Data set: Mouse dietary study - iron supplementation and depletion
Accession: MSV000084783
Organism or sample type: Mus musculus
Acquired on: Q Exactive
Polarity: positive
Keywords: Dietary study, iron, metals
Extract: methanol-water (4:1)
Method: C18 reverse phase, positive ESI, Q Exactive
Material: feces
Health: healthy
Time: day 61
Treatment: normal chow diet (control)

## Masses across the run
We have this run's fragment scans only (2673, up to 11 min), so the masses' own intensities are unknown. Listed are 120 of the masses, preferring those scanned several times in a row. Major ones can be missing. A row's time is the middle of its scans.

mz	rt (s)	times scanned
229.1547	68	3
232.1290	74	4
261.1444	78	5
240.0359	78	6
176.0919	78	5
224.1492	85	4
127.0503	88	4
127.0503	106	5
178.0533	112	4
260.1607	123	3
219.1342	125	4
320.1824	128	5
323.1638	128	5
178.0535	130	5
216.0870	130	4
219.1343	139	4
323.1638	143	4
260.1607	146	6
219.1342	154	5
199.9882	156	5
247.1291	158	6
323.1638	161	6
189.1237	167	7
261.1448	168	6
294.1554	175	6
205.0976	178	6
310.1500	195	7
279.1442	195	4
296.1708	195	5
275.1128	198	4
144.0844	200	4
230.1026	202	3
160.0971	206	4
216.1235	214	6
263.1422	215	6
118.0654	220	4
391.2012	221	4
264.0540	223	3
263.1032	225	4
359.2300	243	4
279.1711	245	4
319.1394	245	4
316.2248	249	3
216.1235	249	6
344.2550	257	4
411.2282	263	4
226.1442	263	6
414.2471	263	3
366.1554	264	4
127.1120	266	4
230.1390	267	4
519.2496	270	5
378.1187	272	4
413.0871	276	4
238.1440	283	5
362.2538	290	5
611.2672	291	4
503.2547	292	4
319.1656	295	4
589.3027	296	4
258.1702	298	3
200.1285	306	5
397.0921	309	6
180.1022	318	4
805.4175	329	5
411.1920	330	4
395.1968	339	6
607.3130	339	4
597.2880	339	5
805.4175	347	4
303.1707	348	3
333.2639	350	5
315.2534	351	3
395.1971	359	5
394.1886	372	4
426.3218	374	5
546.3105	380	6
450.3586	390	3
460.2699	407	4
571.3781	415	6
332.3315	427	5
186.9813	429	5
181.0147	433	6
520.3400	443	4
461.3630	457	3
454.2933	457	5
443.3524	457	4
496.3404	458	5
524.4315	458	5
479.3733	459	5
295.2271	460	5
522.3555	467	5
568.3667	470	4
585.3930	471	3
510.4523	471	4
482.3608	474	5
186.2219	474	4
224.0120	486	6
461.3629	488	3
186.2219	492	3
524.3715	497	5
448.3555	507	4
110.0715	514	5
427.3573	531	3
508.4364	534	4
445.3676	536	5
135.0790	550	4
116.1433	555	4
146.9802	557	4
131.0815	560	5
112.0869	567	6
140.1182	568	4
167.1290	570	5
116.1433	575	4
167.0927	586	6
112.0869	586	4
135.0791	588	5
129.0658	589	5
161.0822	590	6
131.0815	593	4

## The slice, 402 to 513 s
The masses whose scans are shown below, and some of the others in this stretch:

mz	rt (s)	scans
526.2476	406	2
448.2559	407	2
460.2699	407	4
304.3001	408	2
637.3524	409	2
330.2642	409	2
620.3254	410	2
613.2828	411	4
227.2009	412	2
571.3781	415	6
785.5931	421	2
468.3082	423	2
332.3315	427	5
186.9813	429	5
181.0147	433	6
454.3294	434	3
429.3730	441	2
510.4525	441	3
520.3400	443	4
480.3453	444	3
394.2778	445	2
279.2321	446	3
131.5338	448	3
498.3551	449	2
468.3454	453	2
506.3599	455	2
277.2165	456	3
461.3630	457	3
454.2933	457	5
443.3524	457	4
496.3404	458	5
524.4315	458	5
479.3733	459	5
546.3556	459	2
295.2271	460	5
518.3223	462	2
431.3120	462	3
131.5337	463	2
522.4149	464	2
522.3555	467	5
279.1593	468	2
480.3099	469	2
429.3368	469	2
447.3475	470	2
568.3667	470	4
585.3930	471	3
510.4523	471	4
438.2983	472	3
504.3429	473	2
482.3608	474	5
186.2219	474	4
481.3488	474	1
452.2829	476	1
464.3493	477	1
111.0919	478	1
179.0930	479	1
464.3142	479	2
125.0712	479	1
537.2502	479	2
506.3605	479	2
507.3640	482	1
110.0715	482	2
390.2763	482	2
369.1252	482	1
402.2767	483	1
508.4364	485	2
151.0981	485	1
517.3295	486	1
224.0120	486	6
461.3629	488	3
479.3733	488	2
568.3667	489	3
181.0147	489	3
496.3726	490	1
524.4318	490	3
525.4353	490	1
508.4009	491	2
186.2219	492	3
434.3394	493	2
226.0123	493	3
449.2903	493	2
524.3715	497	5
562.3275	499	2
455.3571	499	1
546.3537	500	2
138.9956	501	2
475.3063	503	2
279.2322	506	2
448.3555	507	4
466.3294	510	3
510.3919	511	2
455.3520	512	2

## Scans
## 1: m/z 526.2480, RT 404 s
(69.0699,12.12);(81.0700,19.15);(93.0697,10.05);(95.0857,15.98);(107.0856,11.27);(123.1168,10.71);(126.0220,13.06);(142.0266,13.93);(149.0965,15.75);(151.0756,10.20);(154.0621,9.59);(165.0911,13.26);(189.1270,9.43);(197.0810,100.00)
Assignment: Tentative composition C26H40NO8S+. (p = 0.59).
Structure candidates for C26H39NO8S [M+H]+, most likely first:
- COc1c(O)c(C)c(CC=C(C)CCC=C(C)CCC=C(C)C(=O)NCCS(=O)(=O)O)c(O)c1OC (in silico), p=0.20
- something else, p=0.80
Annotated peaks:
- 69.0699 C5H9+
- 81.0700 C6H9+
- 93.0697 C7H9+
- 95.0857 C7H11+
- 107.0856 C8H11+
- 123.1168 C9H15+
- 126.0220 C2H8NO3S+
- 142.0266 C6H6O4+•
- 149.0965 C10H13O+
- 151.0756 C9H11O2+
- 165.0911 C10H13O2+
- 189.1270 C13H17O+
- 197.0810 C10H13O4+

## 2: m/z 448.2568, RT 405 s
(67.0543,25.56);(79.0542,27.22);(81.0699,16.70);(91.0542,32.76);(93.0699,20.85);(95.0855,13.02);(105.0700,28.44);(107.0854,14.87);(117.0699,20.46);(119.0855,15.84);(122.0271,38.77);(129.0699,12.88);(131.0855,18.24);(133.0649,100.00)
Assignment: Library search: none. No formula scored well. Fragments with one fitting formula: 131.0855 C10H11+, 129.0699 C10H9+, 119.0855 C9H11+, 117.0699 C9H9+, 107.0854 C8H11+, 105.0700 C8H9+, 95.0855 C7H11+, 93.0699 C7H9+, 91.0542 C7H7+, 81.0699 C6H9+, 79.0542 C6H7+, 67.0543 C5H7+.

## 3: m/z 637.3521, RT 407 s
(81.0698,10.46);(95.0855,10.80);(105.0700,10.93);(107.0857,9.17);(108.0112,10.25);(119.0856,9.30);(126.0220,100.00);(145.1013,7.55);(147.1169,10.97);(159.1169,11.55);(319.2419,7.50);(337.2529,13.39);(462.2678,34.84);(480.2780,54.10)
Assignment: Likely formula C33H49NO8S ([M+NH4]+, ion C33H53N2O8S+). (p = 0.90). Likely class: Steroids and steroid derivatives.
Annotated peaks:
- 81.0698 C6H9+
- 95.0855 C7H11+
- 105.0700 C8H9+
- 107.0857 C8H11+
- 108.0112 C2H6NO2S+
- 119.0856 C9H11+
- 126.0220 C2H8NO3S+
- 145.1013 C11H13+
- 147.1169 C11H15+
- 159.1169 C12H15+
- 462.2678 C26H40NO4S+
- 480.2780 C26H42NO5S+

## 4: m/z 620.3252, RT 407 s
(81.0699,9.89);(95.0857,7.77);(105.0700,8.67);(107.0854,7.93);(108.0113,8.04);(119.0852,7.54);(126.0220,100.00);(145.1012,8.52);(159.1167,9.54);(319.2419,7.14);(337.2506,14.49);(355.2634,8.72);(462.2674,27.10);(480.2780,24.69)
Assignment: Elutes with scan 3, and together they fit one molecule, C33H49NO8S, as [M+NH4]+ there and [M+H]+ here. The ion is then C33H50NO8S+.
Annotated peaks:
- 81.0699 C6H9+
- 95.0857 C7H11+
- 105.0700 C8H9+
- 107.0854 C8H11+
- 108.0113 C2H6NO2S+
- 119.0852 C9H11+
- 126.0220 C2H8NO3S+
- 145.1012 C11H13+
- 159.1167 C12H15+
- 319.2419 C24H31+
- 355.2634 C24H35O2+
- 462.2674 C26H40NO4S+
- 480.2780 C26H42NO5S+

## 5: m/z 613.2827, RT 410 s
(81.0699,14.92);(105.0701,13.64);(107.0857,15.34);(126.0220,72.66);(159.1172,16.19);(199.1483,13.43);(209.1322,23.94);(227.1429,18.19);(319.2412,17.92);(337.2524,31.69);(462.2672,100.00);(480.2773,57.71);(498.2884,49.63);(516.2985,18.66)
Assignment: The ion is C26H49N2O10S2+. (p = 0.97). Likely class: Steroids and steroid derivatives.
Annotated peaks:
- 81.0699 C6H9+
- 105.0701 C8H9+
- 107.0857 C8H11+
- 126.0220 C2H8NO3S+
- 159.1172 C12H15+
- 199.1483 C15H19+
- 227.1429 C16H19O+
- 516.2985 C26H46NO7S+ loss of H3NO3S

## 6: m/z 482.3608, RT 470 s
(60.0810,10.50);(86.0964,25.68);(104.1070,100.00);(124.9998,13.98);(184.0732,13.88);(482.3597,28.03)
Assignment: Lipid LPC O-16:0 (C24H52NO6P, [M+H]+), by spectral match. Compound class: ether lysophosphatidylcholine.
Annotated peaks:
- 60.0810 C3H10N+
- 86.0964 C5H12N+
- 104.1070 C5H14NO+
- 124.9998 C2H6O4P+
- 184.0732 C5H15NO4P+
- 482.3597 precursor

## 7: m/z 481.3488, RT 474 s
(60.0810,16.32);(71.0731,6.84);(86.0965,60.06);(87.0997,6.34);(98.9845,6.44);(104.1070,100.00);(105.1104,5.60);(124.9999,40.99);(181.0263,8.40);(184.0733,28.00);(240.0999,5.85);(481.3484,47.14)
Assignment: The ion is C24H51NO6P+. (p = 0.93) Likely class: Glycerophospholipids. What was isolated is the M+1 isotope of that ion.

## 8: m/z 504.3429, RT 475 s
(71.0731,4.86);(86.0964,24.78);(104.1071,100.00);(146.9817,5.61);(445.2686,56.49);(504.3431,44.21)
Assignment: Elutes with scan 6, and together they fit one molecule, C24H52NO6P, as [M+H]+ there and [M+Na]+ here. Tentatively the lipid LPC O-16:0 (C24H52NO6P, [M+Na]+). (p = 0.64).
Annotated peaks:
- 86.0964 C5H12N+
- 104.1071 C5H14NO+
- 146.9817 C2H5NaO4P+
- 445.2686 C21H43NaO6P+ loss of C3H9N
- 504.3431 precursor

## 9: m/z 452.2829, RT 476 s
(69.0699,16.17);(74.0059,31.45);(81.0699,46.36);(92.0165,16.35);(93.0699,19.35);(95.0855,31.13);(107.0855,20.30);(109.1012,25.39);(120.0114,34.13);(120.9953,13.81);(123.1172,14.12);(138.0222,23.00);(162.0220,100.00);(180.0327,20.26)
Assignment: [M+H]+ of C25H41NO4S; best candidate, uncertain: CC(=O)NC(CS(=O)CC=C(C)CCC=C(C)CCC=C(C)CCC=C(C)C)C(=O)O. (p = 0.53).
Structure candidates for C25H41NO4S [M+H]+, most likely first:
- CC(=O)NC(CS(=O)CC=C(C)CCC=C(C)CCC=C(C)CCC=C(C)C)C(=O)O, p=0.53
- something else, p=0.47
Annotated peaks:
- 69.0699 C5H9+
- 74.0059 C2H4NS+
- 81.0699 C6H9+
- 92.0165 C2H6NOS+
- 93.0699 C7H9+
- 95.0855 C7H11+
- 107.0855 C8H11+
- 109.1012 C8H13+
- 120.0114 C3H6NO2S+
- 120.9953 C3H5O3S+
- 123.1172 C9H15+
- 138.0222 C3H8NO3S+
- 162.0220 C5H8NO3S+
- 180.0327 C5H10NO4S+

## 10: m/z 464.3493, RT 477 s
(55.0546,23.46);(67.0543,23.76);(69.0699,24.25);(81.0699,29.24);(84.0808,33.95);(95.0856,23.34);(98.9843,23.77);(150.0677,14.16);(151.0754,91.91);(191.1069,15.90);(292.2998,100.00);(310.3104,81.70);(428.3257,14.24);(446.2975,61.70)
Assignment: Tentative composition C24H51NO5P+. This ion alone may not settle the call. (p = 0.74).
Annotated peaks:
- 55.0546 C4H7+
- 67.0543 C5H7+
- 69.0699 C5H9+
- 81.0699 C6H9+
- 84.0808 C5H10N+
- 95.0856 C7H11+
- 98.9843 H4O4P+
- 151.0754 C9H11O2+
- 191.1069 C12H15O2+
- 292.2998 C20H38N+
- 310.3104 C20H40NO+

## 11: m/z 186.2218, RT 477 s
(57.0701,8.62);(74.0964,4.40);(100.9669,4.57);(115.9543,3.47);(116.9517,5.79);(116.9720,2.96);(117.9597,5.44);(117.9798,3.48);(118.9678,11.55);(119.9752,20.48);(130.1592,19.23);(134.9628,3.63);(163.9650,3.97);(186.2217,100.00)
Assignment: The ion is C12H28N+.

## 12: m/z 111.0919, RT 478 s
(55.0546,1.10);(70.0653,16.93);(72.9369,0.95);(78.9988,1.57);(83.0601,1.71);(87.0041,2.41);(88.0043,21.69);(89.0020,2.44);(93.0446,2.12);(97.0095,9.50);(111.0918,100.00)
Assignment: The ion is C6H11N2+. This ion alone may not settle the call.

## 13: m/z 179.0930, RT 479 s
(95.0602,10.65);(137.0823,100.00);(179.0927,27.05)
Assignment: Likely formula C8H10N4O ([M+H]+, ion C8H11N4O+). (p = 0.90).
Annotated peaks:
- 95.0602 C5H7N2+ loss of C3H4N2O
- 137.0823 C6H9N4+ loss of C2H2O
- 179.0927 precursor

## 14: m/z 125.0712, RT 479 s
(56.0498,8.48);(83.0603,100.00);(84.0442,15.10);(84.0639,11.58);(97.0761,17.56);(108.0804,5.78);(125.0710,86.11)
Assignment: Likely formula C6H8N2O ([M+H]+, ion C6H9N2O+). (p = 0.78).
Annotated peaks:
- 56.0498 C3H6N+ loss of C3H3NO
- 83.0603 C4H7N2+ loss of C2H2O
- 84.0442 C4H6NO+ loss of C2H3N
- 97.0761 C5H9N2+ loss of CO
- 125.0710 precursor

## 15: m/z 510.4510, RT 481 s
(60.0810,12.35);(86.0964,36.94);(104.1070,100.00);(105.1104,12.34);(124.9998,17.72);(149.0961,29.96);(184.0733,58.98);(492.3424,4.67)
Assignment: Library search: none. No formula scored well. Fragments with one fitting formula: 149.0961 C10H13O+, 104.1070 C5H14NO+, 86.0964 C5H12N+, 60.0810 C3H10N+.

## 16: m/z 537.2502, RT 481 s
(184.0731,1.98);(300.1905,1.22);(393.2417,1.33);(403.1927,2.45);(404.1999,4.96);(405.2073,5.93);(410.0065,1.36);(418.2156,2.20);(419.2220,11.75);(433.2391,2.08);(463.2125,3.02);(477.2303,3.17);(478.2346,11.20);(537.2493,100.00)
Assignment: Likely formula C32H32N4O4 ([M+H]+, ion C32H33N4O4+). (p = 0.94). Likely class: Tetrapyrroles and derivatives.
Structure candidates for C32H32N4O4 [M+H]+, most likely first:
- C=Cc1c(C)c2cc3cc(C)c(cc4nc(cc5nc(cc1[nH]2)C(C)=C5CCC(=O)O)C(CCC(=O)O)=C4C)[nH]3, p=0.26
- CCC1=C(C)C2=CC3=NC(=CC4=NC(=CC5=NC(=CC1=N2)C(C)=C5)C(C)=C4CCC(=O)O)C(CCC(=O)O)=C3C, p=0.12
- C=Cc1c(C)c2cc3nc(cc4[nH]c(cc5nc(cc1[nH]2)C(C)=C5CC)c(C)c4C(=O)O)C(CCC(=O)O)=C3C, p=0.03
- something else, p=0.59
Annotated peaks:
- 403.1927 C27H23N4+
- 404.1999 C29H26NO+
- 405.2073 C27H25N4+
- 418.2156 C30H28NO+
- 463.2125 C29H27N4O2+ loss of C3H6O2
- 478.2346 C30H30N4O2+•
- 537.2493 precursor

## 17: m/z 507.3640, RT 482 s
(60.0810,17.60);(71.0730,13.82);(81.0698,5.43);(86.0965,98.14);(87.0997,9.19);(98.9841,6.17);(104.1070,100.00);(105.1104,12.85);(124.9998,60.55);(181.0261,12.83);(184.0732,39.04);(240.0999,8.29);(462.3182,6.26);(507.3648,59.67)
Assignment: Likely the lipid LPC O-18:2 (C26H52NO6P, [M+H]+). What was isolated is the M+1 isotope of that ion. (p = 0.88)

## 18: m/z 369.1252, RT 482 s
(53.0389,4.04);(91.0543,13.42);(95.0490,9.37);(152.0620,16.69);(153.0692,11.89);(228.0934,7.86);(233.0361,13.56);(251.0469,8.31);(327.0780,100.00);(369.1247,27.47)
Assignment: [M+H]+ of C21H21O4P; a weak lead is diphenyl (4-propan-2-ylphenyl) phosphate, CC(C)c1ccc(OP(=O)(Oc2ccccc2)Oc2ccccc2)cc1 or something close to it. (p = 0.51). Likely class: Organic phosphoric acids and derivatives.
Annotated peaks:
- 53.0389 C4H5+
- 91.0543 C7H7+
- 95.0490 C6H7O+
- 152.0620 C12H8+•
- 153.0692 C12H9+
- 233.0361 C12H10O3P+
- 251.0469 C12H12O4P+
- 327.0780 C18H16O4P+ loss of C3H6
- 369.1247 precursor

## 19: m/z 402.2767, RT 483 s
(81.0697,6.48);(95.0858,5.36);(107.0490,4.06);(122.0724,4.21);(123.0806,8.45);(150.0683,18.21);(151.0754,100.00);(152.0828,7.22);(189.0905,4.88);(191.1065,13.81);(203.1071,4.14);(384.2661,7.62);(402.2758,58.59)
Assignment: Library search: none. Formula candidates: C21H41NO4P+ 0.61. Top candidate: [M+H]+ of C21H40NO4P. If C21H41NO4P+: fragments: 384.2661 C21H39NO3P+, 123.0806 C8H11O+, 107.0490 C7H7O+, 95.0858 C7H11+, 81.0697 C6H9+.

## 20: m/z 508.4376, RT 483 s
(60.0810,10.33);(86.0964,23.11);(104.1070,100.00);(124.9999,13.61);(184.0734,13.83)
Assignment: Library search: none. Formula candidates: C31H58NO4+ 0.55. If C31H58NO4+: assigned product ions: 104.1070 C5H14NO+, 86.0964 C5H12N+, 60.0810 C3H10N+.

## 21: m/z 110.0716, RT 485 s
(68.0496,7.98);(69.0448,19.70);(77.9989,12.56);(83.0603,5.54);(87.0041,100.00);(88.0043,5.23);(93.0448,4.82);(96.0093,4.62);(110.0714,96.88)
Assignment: Likely formula C5H7N3 ([M+H]+, ion C5H8N3+).

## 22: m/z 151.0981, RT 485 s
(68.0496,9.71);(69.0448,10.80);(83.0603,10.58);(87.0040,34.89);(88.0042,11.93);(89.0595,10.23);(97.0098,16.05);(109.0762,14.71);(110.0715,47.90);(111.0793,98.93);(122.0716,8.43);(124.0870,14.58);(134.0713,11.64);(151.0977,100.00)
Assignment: Tentative composition C7H11N4+. (p = 0.88).
Annotated peaks:
- 68.0496 C4H6N+ loss of C3H5N3
- 69.0448 C3H5N2+ loss of C4H6N2
- 83.0603 C4H7N2+ loss of C3H4N2
- 109.0762 C6H9N2+ loss of CH2N2
- 110.0715 C5H8N3+ loss of C2H3N
- 122.0716 C6H8N3+ loss of CH3N
- 124.0870 C6H10N3+ loss of HCN
- 134.0713 C7H8N3+ loss of NH3
- 151.0977 precursor

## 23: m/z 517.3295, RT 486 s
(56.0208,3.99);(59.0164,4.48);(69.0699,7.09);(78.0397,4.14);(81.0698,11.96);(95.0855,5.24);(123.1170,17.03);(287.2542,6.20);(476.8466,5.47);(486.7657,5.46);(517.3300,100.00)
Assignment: [M+K]+ of C29H50O5; a weak lead is Cc1c(C)c2c(c(C)c1O)CCC(C)(CCCC(C)CCCC(C)(O)CCC(O)C(C)(C)O)O2 or something close to it. (p = 0.50). Likely class: Prenol lipids. This ion alone may not settle the call.
Annotated peaks:
- 69.0699 C5H9+
- 81.0698 C6H9+
- 95.0855 C7H11+
- 123.1170 C9H15+
- 517.3300 precursor

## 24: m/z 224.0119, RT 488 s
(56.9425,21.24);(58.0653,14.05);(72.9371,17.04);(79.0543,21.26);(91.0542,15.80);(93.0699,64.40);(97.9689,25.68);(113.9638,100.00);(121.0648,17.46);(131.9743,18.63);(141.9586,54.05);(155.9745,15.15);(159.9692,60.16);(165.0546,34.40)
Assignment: Reads as inorganic or metal-containing ion. (p = 0.80)

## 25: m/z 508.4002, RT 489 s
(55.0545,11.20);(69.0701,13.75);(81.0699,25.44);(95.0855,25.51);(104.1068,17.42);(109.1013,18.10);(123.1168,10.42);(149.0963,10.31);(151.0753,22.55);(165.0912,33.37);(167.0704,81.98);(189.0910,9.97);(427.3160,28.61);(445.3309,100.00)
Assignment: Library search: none. Formula candidates: C30H54NO5+ 0.89. If C30H54NO5+: fragments: 445.3309 C28H45O4+, 189.0910 C12H13O2+, 167.0704 C9H11O3+, 165.0912 C10H13O2+, 151.0753 C9H11O2+, 149.0963 C10H13O+, 123.1168 C9H15+, 109.1013 C8H13+, 104.1068 C5H14NO+, 95.0855 C7H11+, 81.0699 C6H9+, 69.0701 C5H9+, 55.0545 C4H7+.

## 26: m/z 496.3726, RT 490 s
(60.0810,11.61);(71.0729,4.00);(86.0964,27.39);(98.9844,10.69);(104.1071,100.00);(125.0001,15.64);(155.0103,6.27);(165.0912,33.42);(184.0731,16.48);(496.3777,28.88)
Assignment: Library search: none. No formula scored well. Fragments with one fitting formula: 104.1071 C5H14NO+, 86.0964 C5H12N+, 60.0810 C3H10N+.

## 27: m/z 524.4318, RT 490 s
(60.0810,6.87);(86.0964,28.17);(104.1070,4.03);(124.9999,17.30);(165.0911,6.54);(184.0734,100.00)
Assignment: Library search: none. No formula scored well. Fragments with one fitting formula: 86.0964 C5H12N+, 60.0810 C3H10N+.

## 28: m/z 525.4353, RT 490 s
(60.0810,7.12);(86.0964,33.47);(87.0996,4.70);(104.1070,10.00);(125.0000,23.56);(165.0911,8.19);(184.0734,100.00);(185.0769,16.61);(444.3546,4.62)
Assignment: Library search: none. No formula scored well. Fragments with one fitting formula: 104.1070 C5H14NO+, 86.0964 C5H12N+, 60.0810 C3H10N+.

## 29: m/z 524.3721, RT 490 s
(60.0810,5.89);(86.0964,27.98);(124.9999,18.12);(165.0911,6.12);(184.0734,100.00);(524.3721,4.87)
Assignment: Level 3: LPC 18:0 | C26H54NO7P | [M+H]+.
Annotated peaks:
- 60.0810 C3H10N+
- 86.0964 C5H12N+
- 124.9999 C2H6O4P+
- 165.0911 C10H13O2+
- 184.0734 C5H15NO4P+
- 524.3721 precursor

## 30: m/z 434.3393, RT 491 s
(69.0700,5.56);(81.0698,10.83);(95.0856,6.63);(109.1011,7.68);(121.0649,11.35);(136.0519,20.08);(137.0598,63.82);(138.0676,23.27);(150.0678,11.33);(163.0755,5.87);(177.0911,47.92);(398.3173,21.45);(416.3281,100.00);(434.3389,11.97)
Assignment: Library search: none. Formula candidates: C25H44N3O3+ 0.65. Top candidate: [M+H]+ of C25H43N3O3. If C25H44N3O3+: fragment formulas: 416.3281 C25H42N3O2+, 398.3173 C25H40N3O+, 177.0911 C11H13O2+, 163.0755 C10H11O2+, 137.0598 C8H9O2+, 121.0649 C8H9O+, 109.1011 C8H13+, 95.0856 C7H11+, 81.0698 C6H9+, 69.0700 C5H9+. Mass differences fit H2O to 416.3281, 2 H2O to 398.3173.

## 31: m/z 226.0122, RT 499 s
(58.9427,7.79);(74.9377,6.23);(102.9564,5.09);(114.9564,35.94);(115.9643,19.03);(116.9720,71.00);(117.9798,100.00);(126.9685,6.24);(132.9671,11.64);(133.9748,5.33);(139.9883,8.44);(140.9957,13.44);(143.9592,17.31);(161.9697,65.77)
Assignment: Reads as inorganic or metal-containing ion. (p = 0.80)

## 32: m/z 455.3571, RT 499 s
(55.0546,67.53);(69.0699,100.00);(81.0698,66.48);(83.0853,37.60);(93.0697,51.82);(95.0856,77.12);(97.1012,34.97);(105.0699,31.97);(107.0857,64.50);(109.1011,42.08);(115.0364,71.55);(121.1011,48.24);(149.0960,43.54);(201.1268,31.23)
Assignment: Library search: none. No formula scored well. Fragments with one fitting formula: 149.0960 C10H13O+, 121.1011 C9H13+, 109.1011 C8H13+, 107.0857 C8H11+, 105.0699 C8H9+, 97.1012 C7H13+, 95.0856 C7H11+, 93.0697 C7H9+, 83.0853 C6H11+, 81.0698 C6H9+, 69.0699 C5H9+, 55.0546 C4H7+.

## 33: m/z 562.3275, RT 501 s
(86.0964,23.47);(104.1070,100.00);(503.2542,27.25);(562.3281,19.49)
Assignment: Elutes with scan 29, and the two masses fit one molecule, C26H54NO7P, as [M+H]+ there and [M+K]+ here. Tentatively the lipid LPC 18:0 (C26H54NO7P, [M+K]+). (p = 0.56).
Annotated peaks:
- 86.0964 C5H12N+
- 104.1070 C5H14NO+
- 503.2542 C23H45KO7P+ loss of C3H9N
- 562.3281 precursor

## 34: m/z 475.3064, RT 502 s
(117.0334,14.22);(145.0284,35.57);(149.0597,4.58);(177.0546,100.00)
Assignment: [M+H]+ of C28H42O6; a weak lead is COc1cc(C=CC(=O)OCCCCCCCCC=CCCCCCCCC(=O)O)ccc1O or something close to it. (p = 0.51). Likely class: Cinnamic acids and derivatives.
Structure candidates for C28H42O6 [M+H]+, most likely first:
- COc1cc(C=CC(=O)OCCCCCCCCC=CCCCCCCCC(=O)O)ccc1O, p=0.24
- COC(=O)C=CCCCCCCCCCCCCCCOC(=O)C=Cc1ccc(O)c(OC)c1, p=0.12
- CCCCCCC(CC=CCCCCCCCC(=O)O)OC(=O)C=Cc1ccc(O)c(OC)c1, p=0.07
- something else, p=0.57
Annotated peaks:
- 117.0334 C8H5O+
- 145.0284 C9H5O2+
- 149.0597 C9H9O2+
- 177.0546 C10H9O3+

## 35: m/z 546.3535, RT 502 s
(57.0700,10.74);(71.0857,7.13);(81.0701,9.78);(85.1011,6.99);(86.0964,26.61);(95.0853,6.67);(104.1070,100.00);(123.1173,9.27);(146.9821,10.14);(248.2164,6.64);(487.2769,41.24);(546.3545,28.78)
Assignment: Comes out with scan 29, and together they fit one molecule, C26H54NO7P, as [M+H]+ there and [M+Na]+ here. Tentatively the lipid LPC 18:0 (C26H54NO7P, [M+Na]+). (p = 0.60).
Annotated peaks:
- 57.0700 C4H9+
- 71.0857 C5H11+
- 81.0701 C6H9+
- 85.1011 C6H13+
- 86.0964 C5H12N+
- 95.0853 C7H11+
- 104.1070 C5H14NO+
- 123.1173 C9H15+
- 146.9821 C2H5NaO4P+
- 546.3545 precursor

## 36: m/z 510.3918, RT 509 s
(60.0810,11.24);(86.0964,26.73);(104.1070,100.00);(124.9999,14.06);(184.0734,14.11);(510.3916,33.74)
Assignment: Likely formula C26H56NO6P ([M+H]+, ion C26H57NO6P+). (p = 0.91). Likely class: Glycerophospholipids.
Annotated peaks:
- 60.0810 C3H10N+
- 86.0964 C5H12N+
- 104.1070 C5H14NO+
- 124.9999 C2H6O4P+
- 184.0734 C5H15NO4P+
- 510.3916 precursor

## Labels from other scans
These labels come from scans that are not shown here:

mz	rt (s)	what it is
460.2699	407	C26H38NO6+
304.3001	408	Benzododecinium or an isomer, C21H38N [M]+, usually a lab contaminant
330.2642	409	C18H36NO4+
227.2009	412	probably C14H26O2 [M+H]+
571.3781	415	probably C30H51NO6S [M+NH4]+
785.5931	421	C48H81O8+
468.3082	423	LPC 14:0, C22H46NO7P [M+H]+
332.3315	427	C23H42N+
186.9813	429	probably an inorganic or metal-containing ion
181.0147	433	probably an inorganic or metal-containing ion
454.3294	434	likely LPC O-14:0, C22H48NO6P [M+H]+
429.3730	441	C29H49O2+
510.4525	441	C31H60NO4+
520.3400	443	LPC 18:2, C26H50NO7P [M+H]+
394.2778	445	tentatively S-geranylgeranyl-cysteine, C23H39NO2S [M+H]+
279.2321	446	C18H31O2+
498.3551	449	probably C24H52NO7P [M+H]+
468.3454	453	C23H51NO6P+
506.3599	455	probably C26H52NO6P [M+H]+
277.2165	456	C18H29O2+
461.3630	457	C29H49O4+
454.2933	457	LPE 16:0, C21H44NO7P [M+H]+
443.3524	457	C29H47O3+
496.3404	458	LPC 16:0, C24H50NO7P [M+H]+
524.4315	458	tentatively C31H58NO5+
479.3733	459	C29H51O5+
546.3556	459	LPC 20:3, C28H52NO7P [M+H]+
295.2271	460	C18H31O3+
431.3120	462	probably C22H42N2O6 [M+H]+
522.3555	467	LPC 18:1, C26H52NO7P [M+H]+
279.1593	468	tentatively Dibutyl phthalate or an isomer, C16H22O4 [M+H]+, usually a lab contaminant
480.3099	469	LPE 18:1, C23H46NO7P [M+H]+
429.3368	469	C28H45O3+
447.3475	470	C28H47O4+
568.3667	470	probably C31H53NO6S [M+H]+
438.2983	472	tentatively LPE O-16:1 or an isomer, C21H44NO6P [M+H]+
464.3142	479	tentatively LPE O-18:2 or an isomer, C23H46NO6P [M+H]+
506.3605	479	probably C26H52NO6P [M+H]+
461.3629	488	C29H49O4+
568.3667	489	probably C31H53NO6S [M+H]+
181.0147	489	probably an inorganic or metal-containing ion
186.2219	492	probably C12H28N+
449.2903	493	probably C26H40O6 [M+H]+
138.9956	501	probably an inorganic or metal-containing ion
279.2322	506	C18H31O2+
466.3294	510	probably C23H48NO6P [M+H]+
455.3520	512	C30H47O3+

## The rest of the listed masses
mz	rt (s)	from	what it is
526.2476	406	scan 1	tentatively C26H40NO8S+
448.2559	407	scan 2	unknown
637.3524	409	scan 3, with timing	probably [M+NH4]+ of the molecule that gives 620.3254 (C33H49NO8S)
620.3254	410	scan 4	probably C33H49NO8S [M+H]+
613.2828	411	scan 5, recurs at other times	C26H49N2O10S2+ (perhaps background, or a peak's tail)
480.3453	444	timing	probably [M+H-H2O]+ of the molecule that gives 498.3551 (C24H52NO7P)
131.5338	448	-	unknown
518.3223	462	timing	probably [M+Na]+ of the molecule that gives 496.3404 (LPC 16:0)
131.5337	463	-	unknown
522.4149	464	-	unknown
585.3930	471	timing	probably [M+NH4]+ of the molecule that gives 568.3667 (C31H53NO6S)
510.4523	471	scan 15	unknown
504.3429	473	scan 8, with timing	probably [M+Na]+ of the molecule that gives 482.3608 (putatively LPC O-16:0)
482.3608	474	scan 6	putatively LPC O-16:0, C24H52NO6P [M+H]+
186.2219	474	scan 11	probably C12H28N+
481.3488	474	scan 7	perhaps an isotope peak of C24H51NO6P+
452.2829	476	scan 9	tentatively CC(=O)NC(CS(=O)CC=C(C)CCC=C(C)CCC=C(C)CCC=C(C)C)C(=O)O, C25H41NO4S [M+H]+
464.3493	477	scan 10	tentatively C24H51NO5P+
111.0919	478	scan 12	probably C6H11N2+
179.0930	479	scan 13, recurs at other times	probably C8H10N4O [M+H]+ (perhaps background, or a peak's tail)
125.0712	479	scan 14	probably C6H8N2O [M+H]+
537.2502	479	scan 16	probably C32H32N4O4 [M+H]+
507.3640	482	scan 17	perhaps an isotope peak of C26H53NO6P+
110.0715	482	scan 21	probably C5H7N3 [M+H]+
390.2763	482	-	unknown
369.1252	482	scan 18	tentatively diphenyl (4-propan-2-ylphenyl) phosphate or an isomer, C21H21O4P [M+H]+, usually a lab contaminant
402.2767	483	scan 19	unknown
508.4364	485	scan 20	unknown
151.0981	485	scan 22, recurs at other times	tentatively C7H11N4+ (perhaps background, or a peak's tail)
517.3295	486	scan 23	tentatively Cc1c(C)c2c(c(C)c1O)CCC(C)(CCCC(C)CCCC(C)(O)CCC(O)C(C)(C)O)O2 or an isomer, C29H50O5 [M+K]+
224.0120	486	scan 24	probably an inorganic or metal-containing ion
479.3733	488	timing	probably [M+H]+ of the molecule that gives 517.3295 (C29H50O5)
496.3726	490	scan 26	unknown
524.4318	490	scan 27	unknown
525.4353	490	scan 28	unknown
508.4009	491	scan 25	unknown
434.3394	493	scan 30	unknown
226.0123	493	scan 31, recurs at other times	probably an inorganic or metal-containing ion (perhaps background, or a peak's tail)
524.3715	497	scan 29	LPC 18:0, C26H54NO7P [M+H]+
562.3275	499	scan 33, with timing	probably [M+K]+ of the molecule that gives 524.3715 (LPC 18:0)
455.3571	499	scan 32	unknown
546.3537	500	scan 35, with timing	probably [M+Na]+ of the molecule that gives 524.3715 (LPC 18:0)
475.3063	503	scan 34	tentatively COc1cc(C=CC(=O)OCCCCCCCCC=CCCCCCCCC(=O)O)ccc1O or an isomer, C28H42O6 [M+H]+
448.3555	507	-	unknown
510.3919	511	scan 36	probably C26H56NO6P [M+H]+

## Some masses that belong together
- At 410 s, 2 masses probably come from one molecule, C33H49NO8S: 620.3254 [M+H]+ and 637.3524 [M+NH4]+.
- At 449 s, 2 masses probably come from one molecule, C24H52NO7P: 498.3551 [M+H]+ and 480.3453 [M+H-H2O]+.
- At 458 s, 2 masses probably come from one molecule, LPC 16:0 (C24H50NO7P): 496.3404 [M+H]+ and 518.3223 [M+Na]+.
- At 470 s, 2 masses probably come from one molecule, C31H53NO6S: 568.3667 [M+H]+ and 585.3930 [M+NH4]+.
- At 474 s, 2 masses probably come from one molecule, putatively LPC O-16:0 (C24H52NO6P): 482.3608 [M+H]+ and 504.3429 [M+Na]+.
- At 486 s, 2 masses probably come from one molecule, tentatively Cc1c(C)c2c(c(C)c1O)CCC(C)(CCCC(C)CCCC(C)(O)CCC(O)C(C)(C)O)O2 or an isomer (C29H50O5): 517.3295 [M+K]+ and 479.3733 [M+H]+.
- At 497 s, 3 masses probably come from one molecule, LPC 18:0 (C26H54NO7P): 524.3715 [M+H]+, 546.3537 [M+Na]+ and 562.3275 [M+K]+.